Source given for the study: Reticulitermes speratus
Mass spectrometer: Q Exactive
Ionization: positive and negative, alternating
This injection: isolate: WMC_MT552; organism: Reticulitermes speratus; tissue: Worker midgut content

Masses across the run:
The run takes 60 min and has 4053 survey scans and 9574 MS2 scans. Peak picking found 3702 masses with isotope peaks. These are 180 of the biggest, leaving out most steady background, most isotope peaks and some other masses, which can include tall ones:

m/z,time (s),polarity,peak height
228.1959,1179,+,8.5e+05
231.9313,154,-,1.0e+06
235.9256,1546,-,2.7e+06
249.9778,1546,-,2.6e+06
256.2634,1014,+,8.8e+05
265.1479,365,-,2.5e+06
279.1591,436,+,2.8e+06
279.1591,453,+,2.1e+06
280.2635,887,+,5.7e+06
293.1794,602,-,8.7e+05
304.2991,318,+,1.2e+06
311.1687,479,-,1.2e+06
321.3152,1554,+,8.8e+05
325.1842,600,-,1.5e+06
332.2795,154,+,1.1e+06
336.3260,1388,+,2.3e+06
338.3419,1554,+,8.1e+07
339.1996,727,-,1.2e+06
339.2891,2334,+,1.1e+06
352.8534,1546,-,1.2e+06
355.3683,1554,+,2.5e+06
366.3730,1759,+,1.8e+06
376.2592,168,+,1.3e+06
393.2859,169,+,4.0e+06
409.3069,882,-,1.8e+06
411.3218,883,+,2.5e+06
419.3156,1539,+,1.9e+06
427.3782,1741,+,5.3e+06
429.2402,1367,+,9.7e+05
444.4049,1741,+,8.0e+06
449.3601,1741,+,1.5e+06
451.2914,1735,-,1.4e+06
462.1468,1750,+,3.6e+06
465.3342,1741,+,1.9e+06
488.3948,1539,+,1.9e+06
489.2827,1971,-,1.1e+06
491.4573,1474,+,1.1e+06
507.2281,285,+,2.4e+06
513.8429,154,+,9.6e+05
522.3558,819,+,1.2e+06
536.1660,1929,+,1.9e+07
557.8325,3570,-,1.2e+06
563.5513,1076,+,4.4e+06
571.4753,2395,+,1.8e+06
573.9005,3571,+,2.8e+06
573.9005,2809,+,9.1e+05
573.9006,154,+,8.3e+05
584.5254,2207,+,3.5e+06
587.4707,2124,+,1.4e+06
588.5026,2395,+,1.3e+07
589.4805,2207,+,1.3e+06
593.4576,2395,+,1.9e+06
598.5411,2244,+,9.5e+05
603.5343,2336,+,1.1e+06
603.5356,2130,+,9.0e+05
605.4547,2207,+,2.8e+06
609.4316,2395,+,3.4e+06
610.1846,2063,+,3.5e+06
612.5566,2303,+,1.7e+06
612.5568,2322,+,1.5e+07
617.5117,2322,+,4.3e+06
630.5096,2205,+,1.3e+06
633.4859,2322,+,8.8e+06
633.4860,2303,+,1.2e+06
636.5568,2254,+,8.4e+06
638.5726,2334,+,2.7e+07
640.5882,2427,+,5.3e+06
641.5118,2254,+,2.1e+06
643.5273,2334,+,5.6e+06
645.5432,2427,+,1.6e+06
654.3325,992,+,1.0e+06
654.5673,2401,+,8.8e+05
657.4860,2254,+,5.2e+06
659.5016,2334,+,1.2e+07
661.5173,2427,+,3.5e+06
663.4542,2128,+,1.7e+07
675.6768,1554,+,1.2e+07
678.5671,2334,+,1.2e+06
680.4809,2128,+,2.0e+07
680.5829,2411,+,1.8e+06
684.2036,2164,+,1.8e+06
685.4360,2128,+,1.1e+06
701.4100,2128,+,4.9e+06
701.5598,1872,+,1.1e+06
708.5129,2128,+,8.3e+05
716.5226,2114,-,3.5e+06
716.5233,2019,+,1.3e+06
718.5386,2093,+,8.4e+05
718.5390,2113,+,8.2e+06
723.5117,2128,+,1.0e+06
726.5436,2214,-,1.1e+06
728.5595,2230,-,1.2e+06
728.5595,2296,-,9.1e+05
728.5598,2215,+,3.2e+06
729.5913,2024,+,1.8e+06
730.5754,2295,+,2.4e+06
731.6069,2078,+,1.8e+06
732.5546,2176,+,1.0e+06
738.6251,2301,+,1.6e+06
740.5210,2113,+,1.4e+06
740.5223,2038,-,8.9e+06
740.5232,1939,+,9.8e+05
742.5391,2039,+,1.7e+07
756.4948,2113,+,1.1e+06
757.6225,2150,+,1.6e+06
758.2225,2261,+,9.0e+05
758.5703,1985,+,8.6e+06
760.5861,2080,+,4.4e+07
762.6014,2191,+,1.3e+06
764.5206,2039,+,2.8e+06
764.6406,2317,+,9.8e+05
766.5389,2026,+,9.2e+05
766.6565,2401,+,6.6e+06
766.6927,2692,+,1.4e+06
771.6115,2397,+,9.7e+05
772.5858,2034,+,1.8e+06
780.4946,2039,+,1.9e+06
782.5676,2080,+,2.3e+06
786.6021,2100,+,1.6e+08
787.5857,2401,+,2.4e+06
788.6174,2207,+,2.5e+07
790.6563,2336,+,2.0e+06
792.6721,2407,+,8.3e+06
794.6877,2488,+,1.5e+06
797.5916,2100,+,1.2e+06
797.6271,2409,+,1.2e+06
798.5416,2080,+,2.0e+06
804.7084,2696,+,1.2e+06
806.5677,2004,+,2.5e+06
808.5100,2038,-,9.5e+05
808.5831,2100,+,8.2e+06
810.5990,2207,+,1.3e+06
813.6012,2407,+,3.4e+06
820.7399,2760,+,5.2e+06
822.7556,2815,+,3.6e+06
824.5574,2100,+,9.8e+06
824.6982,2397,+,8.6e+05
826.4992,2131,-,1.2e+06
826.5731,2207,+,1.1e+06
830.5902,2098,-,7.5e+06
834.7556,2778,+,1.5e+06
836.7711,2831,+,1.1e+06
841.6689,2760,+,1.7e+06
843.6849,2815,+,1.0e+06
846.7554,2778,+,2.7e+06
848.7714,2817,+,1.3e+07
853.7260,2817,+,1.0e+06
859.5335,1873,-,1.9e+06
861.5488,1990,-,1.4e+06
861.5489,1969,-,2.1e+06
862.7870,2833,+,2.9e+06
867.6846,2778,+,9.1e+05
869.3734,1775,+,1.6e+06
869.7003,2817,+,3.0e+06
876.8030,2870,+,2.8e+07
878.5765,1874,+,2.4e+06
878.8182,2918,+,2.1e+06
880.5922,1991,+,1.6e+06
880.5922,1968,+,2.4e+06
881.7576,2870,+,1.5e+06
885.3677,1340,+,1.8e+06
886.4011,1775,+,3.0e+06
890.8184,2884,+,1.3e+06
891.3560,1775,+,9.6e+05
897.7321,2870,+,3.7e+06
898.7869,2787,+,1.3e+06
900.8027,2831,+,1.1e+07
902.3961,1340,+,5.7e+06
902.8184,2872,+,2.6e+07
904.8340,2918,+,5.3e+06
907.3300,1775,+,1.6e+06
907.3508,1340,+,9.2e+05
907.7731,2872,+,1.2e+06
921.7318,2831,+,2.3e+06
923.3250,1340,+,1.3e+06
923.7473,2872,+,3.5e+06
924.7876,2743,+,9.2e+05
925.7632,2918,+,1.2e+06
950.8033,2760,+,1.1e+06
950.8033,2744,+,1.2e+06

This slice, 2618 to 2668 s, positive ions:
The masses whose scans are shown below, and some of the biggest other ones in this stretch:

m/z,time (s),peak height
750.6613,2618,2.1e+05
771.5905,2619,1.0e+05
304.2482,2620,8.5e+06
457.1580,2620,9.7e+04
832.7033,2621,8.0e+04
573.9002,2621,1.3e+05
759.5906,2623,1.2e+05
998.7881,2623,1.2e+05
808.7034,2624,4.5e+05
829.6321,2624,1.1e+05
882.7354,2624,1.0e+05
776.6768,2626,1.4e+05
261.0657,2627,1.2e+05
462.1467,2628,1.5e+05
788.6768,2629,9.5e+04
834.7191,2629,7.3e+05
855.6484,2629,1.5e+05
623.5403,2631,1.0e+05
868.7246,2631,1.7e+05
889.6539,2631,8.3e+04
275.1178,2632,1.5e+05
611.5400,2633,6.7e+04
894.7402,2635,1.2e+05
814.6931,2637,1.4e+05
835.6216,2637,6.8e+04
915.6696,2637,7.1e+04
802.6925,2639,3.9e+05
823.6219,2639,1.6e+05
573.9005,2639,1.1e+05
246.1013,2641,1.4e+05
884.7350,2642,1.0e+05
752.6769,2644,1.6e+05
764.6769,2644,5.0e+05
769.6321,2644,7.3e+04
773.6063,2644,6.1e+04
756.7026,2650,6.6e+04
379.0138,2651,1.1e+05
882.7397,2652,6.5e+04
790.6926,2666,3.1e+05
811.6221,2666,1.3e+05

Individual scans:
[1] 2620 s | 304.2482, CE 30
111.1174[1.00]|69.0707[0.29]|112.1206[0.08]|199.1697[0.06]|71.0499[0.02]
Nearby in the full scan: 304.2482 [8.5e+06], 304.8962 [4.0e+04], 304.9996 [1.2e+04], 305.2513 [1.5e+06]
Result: [M+NH4]+ of C16H30O4, probably 2,2,4-Trimethyl-1,3-pentadienol diisobutyrate, CC(C)C(=O)OCC(C)(C)C(OC(=O)C(C)C)C(C)C. Estimated probability 0.87. Likely class: Carboxylic acids and derivatives.
Peaks: 69.0707: C5H9+; 111.1174: C8H15+; 199.1697: C12H23O2+
Ranked candidates for C16H30O4 [M+NH4]+: 2,2,4-Trimethyl-1,3-pentadienol diisobutyrate, CC(C)C(=O)OCC(C)(C)C(OC(=O)C(C)C)C(C)C: 87%; (3-butanoyloxy-2,2,4-trimethylpentyl) butanoate, CCCC(=O)OCC(C)(C)C(OC(=O)CCC)C(C)C: 4%; something else: 9%

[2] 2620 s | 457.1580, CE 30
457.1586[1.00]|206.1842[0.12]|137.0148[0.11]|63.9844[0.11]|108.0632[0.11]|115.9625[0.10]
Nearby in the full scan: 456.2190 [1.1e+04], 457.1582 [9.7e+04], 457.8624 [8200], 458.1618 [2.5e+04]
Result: Ion formula C21H26N2NaO8+; adduct and structure open. This ion alone may not settle the call.

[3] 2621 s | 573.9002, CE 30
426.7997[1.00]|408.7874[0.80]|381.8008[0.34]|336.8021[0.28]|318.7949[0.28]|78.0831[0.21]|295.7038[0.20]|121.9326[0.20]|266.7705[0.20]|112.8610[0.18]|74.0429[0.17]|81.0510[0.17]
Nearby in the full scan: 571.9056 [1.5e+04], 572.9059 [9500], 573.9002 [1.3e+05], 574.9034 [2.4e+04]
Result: Likely inorganic or metal-containing ion. Estimated probability 0.80.

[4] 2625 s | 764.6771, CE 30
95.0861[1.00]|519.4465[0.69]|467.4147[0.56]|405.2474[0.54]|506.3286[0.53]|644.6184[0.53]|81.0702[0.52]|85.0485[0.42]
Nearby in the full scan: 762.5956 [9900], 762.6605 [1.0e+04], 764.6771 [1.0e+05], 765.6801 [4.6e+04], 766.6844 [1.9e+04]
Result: Best ion formula, uncertain: C47H90NO6+.

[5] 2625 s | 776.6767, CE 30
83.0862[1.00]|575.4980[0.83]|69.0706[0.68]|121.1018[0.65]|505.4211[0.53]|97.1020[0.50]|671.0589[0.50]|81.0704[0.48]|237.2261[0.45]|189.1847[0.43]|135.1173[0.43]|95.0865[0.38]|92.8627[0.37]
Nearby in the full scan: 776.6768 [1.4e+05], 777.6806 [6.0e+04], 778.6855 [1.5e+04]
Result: Best ion formula, uncertain: C48H90NO6+.
Peaks: 69.0706: C5H9+; 81.0704: C6H9+; 83.0862: C6H11+; 95.0865: C7H11+; 97.1020: C7H13+; 121.1018: C9H13+; 135.1173: C10H15+; 189.1847: C11H25O2+

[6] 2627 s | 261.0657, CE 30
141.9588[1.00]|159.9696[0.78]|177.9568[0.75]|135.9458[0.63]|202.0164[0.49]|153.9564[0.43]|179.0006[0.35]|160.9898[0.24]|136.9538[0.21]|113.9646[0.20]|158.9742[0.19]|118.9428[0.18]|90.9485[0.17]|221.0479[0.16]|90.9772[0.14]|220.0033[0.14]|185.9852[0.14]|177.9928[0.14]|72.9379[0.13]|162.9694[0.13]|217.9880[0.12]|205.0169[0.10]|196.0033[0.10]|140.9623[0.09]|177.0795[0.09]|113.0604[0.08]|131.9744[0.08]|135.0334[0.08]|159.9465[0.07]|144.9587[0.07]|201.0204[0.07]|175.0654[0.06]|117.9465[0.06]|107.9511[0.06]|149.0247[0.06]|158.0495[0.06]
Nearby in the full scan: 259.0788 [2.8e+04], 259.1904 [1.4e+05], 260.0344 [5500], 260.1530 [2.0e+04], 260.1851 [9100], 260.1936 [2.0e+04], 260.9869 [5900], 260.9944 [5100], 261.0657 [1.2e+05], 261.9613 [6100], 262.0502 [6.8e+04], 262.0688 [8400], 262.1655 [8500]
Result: Likely iron adduct ion: FeC9H19NO4+. Estimated probability 0.83.

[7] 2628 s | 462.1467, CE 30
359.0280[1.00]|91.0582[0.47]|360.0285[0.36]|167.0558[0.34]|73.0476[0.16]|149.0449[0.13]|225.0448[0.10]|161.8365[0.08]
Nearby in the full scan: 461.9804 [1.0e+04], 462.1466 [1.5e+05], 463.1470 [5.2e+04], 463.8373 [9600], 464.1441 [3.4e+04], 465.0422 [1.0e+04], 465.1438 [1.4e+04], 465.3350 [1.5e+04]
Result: Likely siloxane background ion. Estimated probability 0.95.

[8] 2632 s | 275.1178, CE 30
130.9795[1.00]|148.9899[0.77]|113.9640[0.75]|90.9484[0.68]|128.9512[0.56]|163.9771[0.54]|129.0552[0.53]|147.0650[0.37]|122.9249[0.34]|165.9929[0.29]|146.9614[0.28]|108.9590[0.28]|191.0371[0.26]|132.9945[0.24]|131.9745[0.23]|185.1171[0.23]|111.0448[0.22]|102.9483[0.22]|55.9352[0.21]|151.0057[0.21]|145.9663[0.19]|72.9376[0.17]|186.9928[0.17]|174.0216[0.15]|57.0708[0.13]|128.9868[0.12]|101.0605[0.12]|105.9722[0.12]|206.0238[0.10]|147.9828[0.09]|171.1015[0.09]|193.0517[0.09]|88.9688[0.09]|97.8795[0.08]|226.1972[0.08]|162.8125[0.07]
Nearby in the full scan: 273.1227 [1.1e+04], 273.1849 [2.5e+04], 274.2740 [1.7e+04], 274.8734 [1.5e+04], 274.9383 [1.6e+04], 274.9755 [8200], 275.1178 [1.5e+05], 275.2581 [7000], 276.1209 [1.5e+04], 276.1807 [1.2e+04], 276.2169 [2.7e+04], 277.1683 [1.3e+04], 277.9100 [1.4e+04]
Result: Likely iron adduct ion: FeC11H25NO3+. Estimated probability 0.91.

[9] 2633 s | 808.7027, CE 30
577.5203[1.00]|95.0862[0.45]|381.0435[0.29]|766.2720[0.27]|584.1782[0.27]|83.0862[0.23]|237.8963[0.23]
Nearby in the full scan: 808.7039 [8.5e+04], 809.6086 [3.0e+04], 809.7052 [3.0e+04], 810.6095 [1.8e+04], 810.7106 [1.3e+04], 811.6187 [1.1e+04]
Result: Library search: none. No confident formula.

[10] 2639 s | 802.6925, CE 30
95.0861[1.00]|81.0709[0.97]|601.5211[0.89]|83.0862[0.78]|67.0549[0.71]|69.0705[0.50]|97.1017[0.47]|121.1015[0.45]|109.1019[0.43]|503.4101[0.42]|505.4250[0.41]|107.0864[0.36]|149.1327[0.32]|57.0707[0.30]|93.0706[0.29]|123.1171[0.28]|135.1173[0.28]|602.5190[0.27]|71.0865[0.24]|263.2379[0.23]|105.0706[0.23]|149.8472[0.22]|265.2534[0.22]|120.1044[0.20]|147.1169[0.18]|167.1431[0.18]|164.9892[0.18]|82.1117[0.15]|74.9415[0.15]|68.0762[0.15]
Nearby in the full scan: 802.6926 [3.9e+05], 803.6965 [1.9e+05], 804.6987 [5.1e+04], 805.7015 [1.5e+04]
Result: Ion formula C50H92NO6+; adduct and structure open. Estimated probability 0.94.
Peaks: 57.0707: C4H9+; 67.0549: C5H7+; 69.0705: C5H9+; 71.0865: C5H11+; 81.0709: C6H9+; 83.0862: C6H11+; 93.0706: C7H9+; 95.0861: C7H11+; 97.1017: C7H13+; 105.0706: C8H9+; 107.0864: C8H11+; 109.1019: C8H13+; 121.1015: C9H13+; 123.1171: C9H15+; 135.1173: C10H15+; 147.1169: C11H15+; 149.1327: C11H17+; 167.1431: C11H19O+; 263.2379: C18H31O+; 265.2534: C18H33O+; 503.4101: C32H55O4+; 601.5211: C39H69O4+

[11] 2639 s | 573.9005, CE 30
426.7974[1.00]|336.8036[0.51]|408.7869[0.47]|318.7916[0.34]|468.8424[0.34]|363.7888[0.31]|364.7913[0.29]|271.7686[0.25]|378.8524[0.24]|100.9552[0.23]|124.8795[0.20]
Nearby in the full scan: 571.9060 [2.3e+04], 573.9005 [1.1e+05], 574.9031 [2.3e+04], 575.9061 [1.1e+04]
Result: Likely inorganic or metal-containing ion. Estimated probability 0.80.

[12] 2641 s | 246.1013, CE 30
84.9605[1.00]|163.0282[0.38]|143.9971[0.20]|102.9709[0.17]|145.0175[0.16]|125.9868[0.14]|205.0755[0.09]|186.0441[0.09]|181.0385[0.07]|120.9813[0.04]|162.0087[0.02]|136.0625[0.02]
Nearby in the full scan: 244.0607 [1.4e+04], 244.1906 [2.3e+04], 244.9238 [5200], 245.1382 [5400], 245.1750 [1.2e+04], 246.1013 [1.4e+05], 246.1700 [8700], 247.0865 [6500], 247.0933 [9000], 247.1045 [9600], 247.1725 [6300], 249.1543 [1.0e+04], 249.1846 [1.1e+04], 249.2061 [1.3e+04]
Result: Likely calcium adduct ion: CaC9H20NO4+. Estimated probability 0.85.

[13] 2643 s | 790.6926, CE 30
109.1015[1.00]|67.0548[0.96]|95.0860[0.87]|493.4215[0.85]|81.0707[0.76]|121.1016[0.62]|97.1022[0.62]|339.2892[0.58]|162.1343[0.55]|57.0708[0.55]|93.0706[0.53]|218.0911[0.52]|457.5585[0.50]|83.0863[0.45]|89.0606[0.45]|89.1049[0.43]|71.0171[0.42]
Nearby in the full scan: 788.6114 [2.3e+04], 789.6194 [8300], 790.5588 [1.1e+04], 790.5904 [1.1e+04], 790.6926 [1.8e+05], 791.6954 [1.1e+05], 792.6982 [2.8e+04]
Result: Best ion formula, uncertain: C49H92NO6+.
Peaks: 57.0708: C4H9+; 67.0548: C5H7+; 81.0707: C6H9+; 83.0863: C6H11+; 93.0706: C7H9+; 95.0860: C7H11+; 97.1022: C7H13+; 109.1015: C8H13+; 121.1016: C9H13+

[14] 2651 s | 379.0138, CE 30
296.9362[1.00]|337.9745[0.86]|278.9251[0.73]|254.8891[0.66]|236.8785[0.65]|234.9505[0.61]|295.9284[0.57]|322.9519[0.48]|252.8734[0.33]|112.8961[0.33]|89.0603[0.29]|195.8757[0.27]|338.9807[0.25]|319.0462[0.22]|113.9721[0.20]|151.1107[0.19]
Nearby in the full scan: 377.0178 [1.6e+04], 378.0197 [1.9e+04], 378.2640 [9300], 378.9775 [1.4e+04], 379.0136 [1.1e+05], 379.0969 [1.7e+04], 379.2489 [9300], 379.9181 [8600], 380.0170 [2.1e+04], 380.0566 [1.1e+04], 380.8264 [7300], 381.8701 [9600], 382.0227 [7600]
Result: Likely inorganic or metal-containing ion. Estimated probability 0.80.

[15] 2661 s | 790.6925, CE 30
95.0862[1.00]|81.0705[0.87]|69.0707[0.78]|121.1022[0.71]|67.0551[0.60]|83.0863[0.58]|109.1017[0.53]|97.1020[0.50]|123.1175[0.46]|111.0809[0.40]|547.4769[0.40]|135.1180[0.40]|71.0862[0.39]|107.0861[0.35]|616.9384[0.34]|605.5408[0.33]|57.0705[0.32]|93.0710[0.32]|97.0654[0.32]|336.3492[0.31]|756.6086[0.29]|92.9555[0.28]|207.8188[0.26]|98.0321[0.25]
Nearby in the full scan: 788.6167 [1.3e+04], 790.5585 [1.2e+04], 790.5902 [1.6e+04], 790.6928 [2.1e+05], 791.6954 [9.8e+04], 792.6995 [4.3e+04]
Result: Ion formula C49H92NO6+; adduct and structure open. Estimated probability 1.00. Likely class: Glycerolipids.
Peaks: 57.0705: C4H9+; 67.0551: C5H7+; 69.0707: C5H9+; 71.0862: C5H11+; 81.0705: C6H9+; 83.0863: C6H11+; 93.0710: C7H9+; 95.0862: C7H11+; 97.0654: C6H9O+; 97.1020: C7H13+; 107.0861: C8H11+; 109.1017: C8H13+; 111.0809: C7H11O+; 121.1022: C9H13+; 123.1175: C9H15+; 135.1180: C10H15+; 605.5408: C38H71NO4+•

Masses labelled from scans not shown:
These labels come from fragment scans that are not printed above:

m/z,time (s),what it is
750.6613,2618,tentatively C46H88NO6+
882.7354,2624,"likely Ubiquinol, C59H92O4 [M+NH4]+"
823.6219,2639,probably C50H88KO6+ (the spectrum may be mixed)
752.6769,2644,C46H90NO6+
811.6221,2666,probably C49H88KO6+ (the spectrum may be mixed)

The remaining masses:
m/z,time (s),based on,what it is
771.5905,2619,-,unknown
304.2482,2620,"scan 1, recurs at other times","likely 2,2,4-Trimethyl-1,3-pentadienol diisobutyrate, C16H30O4 [M+NH4]+, usually a lab contaminant (perhaps background, or a peak's tail)"
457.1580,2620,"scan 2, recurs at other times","probably C21H26N2NaO8+ (perhaps background, or a peak's tail)"
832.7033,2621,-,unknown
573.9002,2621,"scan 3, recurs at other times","probably an inorganic or metal-containing ion (perhaps background, or a peak's tail)"
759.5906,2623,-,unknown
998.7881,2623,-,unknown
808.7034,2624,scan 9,unknown
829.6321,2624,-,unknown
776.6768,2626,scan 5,tentatively C48H90NO6+
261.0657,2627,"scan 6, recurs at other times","probably an iron adduct ion (perhaps background, or a peak's tail)"
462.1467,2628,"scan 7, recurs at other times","probably a siloxane background ion (perhaps background, or a peak's tail)"
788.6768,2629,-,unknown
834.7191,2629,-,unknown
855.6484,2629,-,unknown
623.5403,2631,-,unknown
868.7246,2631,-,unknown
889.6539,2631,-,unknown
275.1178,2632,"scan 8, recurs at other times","probably an iron adduct ion (perhaps background, or a peak's tail)"
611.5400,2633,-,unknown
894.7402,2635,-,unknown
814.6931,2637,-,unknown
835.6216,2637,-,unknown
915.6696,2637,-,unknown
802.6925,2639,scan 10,C50H92NO6+
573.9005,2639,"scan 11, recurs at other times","probably an inorganic or metal-containing ion (perhaps background, or a peak's tail)"
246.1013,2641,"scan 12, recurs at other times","probably a calcium adduct ion (perhaps background, or a peak's tail)"
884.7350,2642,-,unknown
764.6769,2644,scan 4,tentatively C47H90NO6+
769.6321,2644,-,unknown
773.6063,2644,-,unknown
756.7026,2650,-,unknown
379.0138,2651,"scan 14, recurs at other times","probably an inorganic or metal-containing ion (perhaps background, or a peak's tail)"
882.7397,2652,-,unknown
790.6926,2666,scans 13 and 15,tentatively C49H92NO6+